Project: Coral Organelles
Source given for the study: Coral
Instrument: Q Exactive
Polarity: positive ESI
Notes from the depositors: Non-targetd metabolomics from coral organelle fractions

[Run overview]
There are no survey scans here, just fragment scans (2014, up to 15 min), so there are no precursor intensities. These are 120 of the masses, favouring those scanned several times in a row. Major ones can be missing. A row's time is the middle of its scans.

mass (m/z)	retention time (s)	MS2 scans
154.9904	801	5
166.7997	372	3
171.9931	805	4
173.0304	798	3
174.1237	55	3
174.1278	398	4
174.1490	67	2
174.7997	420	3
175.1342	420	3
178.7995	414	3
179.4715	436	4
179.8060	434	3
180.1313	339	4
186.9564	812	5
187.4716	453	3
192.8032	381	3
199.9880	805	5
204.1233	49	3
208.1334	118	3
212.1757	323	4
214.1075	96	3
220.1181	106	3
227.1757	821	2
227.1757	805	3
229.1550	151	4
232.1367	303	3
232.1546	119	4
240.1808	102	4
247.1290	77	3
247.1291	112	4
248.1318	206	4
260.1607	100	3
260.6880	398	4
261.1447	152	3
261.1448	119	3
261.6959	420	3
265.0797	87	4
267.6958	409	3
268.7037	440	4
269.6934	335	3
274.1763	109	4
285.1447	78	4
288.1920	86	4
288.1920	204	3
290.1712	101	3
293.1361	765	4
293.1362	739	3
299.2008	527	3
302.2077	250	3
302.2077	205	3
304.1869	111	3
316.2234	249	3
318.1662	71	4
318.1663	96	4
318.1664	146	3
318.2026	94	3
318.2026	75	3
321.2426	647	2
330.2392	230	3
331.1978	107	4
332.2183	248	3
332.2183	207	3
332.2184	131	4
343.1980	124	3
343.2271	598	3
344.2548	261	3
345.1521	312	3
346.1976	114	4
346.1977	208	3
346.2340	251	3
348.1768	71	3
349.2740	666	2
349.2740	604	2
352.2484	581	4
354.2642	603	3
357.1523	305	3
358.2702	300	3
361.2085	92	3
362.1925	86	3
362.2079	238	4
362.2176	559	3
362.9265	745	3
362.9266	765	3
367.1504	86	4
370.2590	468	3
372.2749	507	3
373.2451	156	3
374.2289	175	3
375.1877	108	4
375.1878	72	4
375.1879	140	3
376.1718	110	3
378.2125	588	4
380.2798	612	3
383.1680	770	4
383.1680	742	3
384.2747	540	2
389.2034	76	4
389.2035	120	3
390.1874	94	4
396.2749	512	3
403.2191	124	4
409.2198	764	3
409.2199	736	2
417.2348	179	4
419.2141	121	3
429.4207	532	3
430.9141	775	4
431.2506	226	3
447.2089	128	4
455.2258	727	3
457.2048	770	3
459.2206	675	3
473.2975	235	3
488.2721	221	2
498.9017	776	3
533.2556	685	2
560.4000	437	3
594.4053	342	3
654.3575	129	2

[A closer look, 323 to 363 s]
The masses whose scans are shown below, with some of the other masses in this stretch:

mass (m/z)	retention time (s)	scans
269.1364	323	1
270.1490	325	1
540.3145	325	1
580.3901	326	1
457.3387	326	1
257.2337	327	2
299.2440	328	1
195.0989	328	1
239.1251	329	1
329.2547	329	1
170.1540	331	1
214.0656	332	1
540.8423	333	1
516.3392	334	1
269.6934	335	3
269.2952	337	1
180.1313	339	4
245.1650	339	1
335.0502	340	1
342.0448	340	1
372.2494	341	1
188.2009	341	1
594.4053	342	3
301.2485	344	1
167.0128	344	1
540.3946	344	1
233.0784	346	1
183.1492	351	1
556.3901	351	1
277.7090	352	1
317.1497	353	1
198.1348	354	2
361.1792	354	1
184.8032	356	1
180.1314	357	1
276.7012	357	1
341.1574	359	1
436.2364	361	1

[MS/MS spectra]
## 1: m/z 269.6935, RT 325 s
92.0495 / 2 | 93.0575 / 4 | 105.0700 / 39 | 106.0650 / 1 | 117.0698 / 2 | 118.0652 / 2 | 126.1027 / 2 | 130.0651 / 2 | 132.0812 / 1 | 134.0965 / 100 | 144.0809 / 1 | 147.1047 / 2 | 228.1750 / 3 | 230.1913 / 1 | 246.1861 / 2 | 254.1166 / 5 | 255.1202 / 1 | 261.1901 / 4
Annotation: Not annotated.

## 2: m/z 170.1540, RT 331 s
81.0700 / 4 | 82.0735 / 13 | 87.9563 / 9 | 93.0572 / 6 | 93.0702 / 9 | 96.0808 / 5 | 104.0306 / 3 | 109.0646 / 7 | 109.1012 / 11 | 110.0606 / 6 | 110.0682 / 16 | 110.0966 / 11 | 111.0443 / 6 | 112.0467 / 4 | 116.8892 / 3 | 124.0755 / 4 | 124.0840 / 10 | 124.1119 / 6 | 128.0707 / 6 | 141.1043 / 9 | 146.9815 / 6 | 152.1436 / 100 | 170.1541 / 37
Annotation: C10H20NO+; most likely C10H19NO as [M+H]+. No structure assigned. (p = 0.89).
Assigned peaks: 81.0700: C6H9+ loss of C4H11NO; 93.0702: C7H9+; 96.0808: C6H10N+ loss of C4H10O; 109.1012: C8H13+ loss of C2H7NO; 110.0966: C7H12N+ loss of C3H8O; 124.1119: C8H14N+ loss of C2H6O; 152.1436: C10H18N+ loss of H2O; 170.1541: C10H20NO+ precursor

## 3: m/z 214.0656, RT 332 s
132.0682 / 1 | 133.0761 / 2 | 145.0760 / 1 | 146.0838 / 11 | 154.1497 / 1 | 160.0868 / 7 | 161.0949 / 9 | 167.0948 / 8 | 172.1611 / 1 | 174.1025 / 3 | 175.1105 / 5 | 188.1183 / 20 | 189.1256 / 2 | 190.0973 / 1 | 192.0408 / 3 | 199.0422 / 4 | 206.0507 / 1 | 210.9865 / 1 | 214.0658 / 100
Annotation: Fragments with one fitting formula: 133.0761 C8H9N2+.

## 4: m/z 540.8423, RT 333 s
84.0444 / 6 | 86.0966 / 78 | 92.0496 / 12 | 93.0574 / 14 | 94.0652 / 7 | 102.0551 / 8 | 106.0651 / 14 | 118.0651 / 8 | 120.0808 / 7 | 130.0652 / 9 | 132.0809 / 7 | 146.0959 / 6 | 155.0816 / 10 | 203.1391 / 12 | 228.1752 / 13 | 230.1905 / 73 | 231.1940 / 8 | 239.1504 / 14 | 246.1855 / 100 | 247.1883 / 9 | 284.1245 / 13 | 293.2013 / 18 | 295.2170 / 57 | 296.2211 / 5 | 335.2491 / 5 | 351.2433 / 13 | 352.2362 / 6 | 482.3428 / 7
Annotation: Fragments with one fitting formula: 155.0816 C7H11N2O2+, 132.0809 C9H10N+, 130.0652 C9H8N+, 120.0808 C8H10N+, 118.0651 C8H8N+, 106.0651 C7H8N+, 102.0551 C4H8NO2+, 94.0652 C6H8N+, 92.0496 C6H6N+, 86.0966 C5H12N+, 84.0444 C4H6NO+. Often a marker: 86.0966 (leucine or isoleucine immonium); isomers are possible.

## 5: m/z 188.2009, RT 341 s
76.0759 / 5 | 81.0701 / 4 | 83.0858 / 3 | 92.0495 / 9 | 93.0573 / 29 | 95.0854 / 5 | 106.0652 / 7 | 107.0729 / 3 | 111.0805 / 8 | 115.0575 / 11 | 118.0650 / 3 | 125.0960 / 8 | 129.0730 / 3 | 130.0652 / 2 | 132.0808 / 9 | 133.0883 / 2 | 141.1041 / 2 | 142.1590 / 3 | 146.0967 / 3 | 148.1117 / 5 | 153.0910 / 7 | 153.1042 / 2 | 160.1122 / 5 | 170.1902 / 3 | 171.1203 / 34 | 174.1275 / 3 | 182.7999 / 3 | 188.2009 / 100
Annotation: Fragments with one fitting formula: 170.1902 C11H24N+, 142.1590 C9H20N+, 76.0759 C3H10NO+.

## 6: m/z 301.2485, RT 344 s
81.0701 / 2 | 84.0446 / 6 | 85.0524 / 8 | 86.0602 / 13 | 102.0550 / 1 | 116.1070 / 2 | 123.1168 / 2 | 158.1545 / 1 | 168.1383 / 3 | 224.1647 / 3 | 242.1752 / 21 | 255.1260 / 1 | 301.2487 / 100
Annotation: Ion formula probably C16H33N2O3+. (p = 0.84).
Assigned peaks: 81.0701: C6H9+; 84.0446: C4H6NO+; 86.0602: C4H8NO+; 102.0550: C4H8NO2+; 116.1070: C6H14NO+; 123.1168: C9H15+; 168.1383: C10H18NO+; 224.1647: C13H22NO2+; 242.1752: C13H24NO3+ loss of C3H9N; 301.2487: C16H33N2O3+ precursor

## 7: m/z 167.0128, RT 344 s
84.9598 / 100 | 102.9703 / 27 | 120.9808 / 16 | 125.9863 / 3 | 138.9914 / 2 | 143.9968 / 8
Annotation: Likely inorganic or metal-containing ion. (p = 0.80)

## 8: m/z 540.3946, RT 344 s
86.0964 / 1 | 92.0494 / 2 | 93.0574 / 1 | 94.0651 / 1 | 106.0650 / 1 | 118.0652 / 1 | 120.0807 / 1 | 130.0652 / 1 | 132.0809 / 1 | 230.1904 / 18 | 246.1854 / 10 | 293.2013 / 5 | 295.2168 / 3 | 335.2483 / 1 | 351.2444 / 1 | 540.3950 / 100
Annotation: Fragments with one fitting formula: 106.0650 C7H8N+, 94.0651 C6H8N+, 92.0494 C6H6N+. Tentative formulas, best first: C36H50N3O+, score 0.15.

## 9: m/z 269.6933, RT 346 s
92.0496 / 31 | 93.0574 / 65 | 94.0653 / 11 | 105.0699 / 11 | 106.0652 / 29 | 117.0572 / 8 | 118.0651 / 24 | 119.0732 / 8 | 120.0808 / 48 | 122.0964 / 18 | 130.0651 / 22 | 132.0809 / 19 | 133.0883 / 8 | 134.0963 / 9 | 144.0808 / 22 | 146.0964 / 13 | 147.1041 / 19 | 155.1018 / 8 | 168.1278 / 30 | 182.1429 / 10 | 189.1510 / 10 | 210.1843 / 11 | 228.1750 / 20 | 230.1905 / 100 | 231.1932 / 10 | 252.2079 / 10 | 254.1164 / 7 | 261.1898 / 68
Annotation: No confident match or formula.

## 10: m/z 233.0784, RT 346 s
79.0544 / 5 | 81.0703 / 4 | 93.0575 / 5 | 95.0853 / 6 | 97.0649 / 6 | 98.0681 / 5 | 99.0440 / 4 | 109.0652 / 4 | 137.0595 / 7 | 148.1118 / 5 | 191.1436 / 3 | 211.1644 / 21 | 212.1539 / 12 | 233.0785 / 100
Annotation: Ion formula C11H14NaO4+; adduct and structure open. Another ion of the same compound would help confirm this.

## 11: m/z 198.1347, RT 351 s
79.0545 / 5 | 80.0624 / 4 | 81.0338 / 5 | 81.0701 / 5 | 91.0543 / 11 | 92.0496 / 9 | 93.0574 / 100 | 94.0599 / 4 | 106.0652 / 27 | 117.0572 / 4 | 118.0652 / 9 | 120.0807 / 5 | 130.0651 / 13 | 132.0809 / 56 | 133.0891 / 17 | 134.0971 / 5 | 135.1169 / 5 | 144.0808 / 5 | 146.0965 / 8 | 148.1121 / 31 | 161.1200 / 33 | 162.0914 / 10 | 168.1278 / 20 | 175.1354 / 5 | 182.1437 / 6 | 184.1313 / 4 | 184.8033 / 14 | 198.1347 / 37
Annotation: Unknown.

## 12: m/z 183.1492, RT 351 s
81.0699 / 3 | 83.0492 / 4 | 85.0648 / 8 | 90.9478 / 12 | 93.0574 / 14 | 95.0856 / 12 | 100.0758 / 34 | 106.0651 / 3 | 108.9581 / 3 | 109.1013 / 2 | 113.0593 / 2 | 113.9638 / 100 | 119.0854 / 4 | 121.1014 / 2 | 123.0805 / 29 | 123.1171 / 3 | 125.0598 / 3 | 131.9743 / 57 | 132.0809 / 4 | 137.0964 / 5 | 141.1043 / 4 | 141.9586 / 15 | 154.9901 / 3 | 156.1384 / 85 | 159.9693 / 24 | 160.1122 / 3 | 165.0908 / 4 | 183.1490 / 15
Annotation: C10H19N2O+; most likely C10H18N2O as [M+H]+. No structure assigned. Some main peaks are unassigned, so the spectrum may be mixed.

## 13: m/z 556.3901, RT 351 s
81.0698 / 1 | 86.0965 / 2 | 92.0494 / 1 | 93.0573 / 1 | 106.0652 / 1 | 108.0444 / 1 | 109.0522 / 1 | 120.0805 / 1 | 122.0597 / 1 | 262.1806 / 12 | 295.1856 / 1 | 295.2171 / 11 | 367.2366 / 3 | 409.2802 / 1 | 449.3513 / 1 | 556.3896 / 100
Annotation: Fragments with one fitting formula: 122.0597 C7H8NO+, 108.0444 C6H6NO+, 106.0652 C7H8N+, 86.0965 C5H12N+.

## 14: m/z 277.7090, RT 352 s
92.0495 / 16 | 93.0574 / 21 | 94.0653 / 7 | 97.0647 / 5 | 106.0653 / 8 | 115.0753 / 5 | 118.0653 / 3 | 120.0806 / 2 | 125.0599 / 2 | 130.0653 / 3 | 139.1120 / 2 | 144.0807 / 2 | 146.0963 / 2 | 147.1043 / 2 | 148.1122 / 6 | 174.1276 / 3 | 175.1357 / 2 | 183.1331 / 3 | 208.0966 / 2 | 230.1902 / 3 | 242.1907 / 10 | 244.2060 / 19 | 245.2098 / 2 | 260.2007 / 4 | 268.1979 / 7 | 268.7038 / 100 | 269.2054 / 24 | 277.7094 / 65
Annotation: Not annotated.

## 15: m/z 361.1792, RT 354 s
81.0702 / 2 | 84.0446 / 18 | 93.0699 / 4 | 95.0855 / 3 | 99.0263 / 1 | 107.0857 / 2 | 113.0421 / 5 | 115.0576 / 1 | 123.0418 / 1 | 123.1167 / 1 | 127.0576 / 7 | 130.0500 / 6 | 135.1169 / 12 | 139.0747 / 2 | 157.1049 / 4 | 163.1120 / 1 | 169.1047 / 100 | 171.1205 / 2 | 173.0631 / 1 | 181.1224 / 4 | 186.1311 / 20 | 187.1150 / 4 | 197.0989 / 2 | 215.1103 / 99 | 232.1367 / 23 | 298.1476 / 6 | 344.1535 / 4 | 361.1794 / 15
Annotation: Ion formula probably C16H29N2O5S+. (p = 0.51).
Assigned peaks: 84.0446: C4H6NO+; 113.0421: C6H9S+; 127.0576: C7H11S+; 130.0500: C5H8NO3+; 135.1169: C10H15+; 169.1047: C10H17S+; 181.1224: C11H17O2+; 186.1311: C10H20NS+; 187.1150: C10H19OS+; 215.1103: C11H19O2S+; 232.1367: C11H22NO2S+; 298.1476: C15H24NO3S+ loss of CH5NO2; 344.1535: C16H26NO5S+ loss of NH3; 361.1794: C16H29N2O5S+ precursor

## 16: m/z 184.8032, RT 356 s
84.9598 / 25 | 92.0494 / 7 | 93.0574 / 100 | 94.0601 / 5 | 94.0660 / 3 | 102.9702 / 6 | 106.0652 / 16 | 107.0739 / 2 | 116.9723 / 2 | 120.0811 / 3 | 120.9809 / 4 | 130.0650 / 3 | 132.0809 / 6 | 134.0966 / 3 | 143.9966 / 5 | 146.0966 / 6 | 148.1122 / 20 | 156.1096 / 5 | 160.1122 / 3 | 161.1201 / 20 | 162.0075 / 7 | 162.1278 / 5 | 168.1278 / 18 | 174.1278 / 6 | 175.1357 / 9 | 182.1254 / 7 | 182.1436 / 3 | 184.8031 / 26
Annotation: No annotation.

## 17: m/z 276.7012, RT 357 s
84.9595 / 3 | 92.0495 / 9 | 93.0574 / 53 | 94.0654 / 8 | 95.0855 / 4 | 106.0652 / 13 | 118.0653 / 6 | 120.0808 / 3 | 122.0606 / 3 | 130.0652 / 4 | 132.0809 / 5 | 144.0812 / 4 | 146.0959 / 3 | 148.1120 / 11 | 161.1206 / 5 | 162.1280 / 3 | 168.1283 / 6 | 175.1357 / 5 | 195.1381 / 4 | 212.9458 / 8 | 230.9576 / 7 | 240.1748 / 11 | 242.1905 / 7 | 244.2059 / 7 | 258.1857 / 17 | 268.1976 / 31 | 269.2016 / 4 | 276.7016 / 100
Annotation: No confident match or formula.

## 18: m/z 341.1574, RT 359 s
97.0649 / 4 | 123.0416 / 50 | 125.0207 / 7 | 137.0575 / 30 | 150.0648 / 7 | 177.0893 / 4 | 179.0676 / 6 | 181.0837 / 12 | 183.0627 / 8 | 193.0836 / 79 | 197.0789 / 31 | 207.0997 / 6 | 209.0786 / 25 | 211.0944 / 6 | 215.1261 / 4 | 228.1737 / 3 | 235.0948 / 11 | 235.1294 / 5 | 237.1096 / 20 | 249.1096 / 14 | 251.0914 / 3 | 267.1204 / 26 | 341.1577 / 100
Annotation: C15H26NaO7+; most likely C15H26O7 as [M+Na]+. No structure assigned. (p = 0.73).
Assigned peaks: 97.0649: C6H9O+; 123.0416: C5H8NaO2+; 125.0207: C4H6NaO3+; 137.0575: C6H10NaO2+; 177.0893: C9H14NaO2+; 179.0676: C8H12NaO3+; 181.0837: C8H14NaO3+; 183.0627: C7H12NaO4+; 193.0836: C9H14NaO3+; 197.0789: C8H14NaO4+; 207.0997: C10H16NaO3+; 209.0786: C9H14NaO4+; 211.0944: C9H16NaO4+; 215.1261: C9H20NaO4+; 235.0948: C11H16NaO4+; 237.1096: C11H18NaO4+; 249.1096: C12H18NaO4+ loss of C3H8O3; 267.1204: C12H20NaO5+ loss of C3H6O2; 341.1577: C15H26NaO7+ precursor

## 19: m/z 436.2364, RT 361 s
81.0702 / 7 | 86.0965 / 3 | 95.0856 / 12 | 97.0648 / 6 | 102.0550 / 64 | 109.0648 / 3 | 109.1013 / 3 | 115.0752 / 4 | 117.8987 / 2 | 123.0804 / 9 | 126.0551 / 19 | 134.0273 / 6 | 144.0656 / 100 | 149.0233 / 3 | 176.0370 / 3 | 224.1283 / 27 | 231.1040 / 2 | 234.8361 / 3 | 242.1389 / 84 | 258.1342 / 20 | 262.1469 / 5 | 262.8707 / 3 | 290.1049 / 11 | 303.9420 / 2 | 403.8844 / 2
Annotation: Tentative formulas, best first: C20H38NO7S+, score 0.84. Under C20H38NO7S+: fragments: 290.1049 C12H20NO5S+, 262.1469 C12H24NO3S+, 258.1342 C12H20NO5+, 242.1389 C12H20NO4+, 224.1283 C12H18NO3+, 123.0804 C8H11O+, 97.0648 C6H9O+, 95.0856 C7H11+, 81.0702 C6H9+.

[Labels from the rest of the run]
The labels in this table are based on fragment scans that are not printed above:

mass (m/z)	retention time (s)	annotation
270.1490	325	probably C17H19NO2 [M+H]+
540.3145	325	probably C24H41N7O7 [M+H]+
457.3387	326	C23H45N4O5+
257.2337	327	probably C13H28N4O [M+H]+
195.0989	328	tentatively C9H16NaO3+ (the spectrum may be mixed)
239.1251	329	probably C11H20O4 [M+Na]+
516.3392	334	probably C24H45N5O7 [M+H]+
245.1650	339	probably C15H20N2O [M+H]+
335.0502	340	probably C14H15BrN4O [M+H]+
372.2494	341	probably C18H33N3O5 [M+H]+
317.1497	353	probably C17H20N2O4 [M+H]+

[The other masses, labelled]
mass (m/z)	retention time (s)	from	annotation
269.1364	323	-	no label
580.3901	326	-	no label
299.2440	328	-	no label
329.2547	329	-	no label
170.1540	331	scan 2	probably C10H19NO [M+H]+
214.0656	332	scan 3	no label
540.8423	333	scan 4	no label
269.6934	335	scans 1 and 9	no label
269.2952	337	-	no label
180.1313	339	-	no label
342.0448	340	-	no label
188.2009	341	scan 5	no label
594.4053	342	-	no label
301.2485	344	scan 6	tentatively C16H33N2O3+
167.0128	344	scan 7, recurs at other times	probably an inorganic or metal-containing ion (perhaps background, or a peak's tail)
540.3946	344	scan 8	no label
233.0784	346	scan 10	probably C11H14NaO4+
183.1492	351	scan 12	probably C10H18N2O [M+H]+ (the spectrum may be mixed)
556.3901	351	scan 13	no label
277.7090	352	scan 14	no label
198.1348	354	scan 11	no label
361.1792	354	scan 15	tentatively C16H29N2O5S+
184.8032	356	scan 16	no label
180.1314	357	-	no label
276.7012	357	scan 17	no label
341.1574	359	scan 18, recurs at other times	probably C15H26O7 [M+Na]+ (perhaps background, or a peak's tail)
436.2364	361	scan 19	no label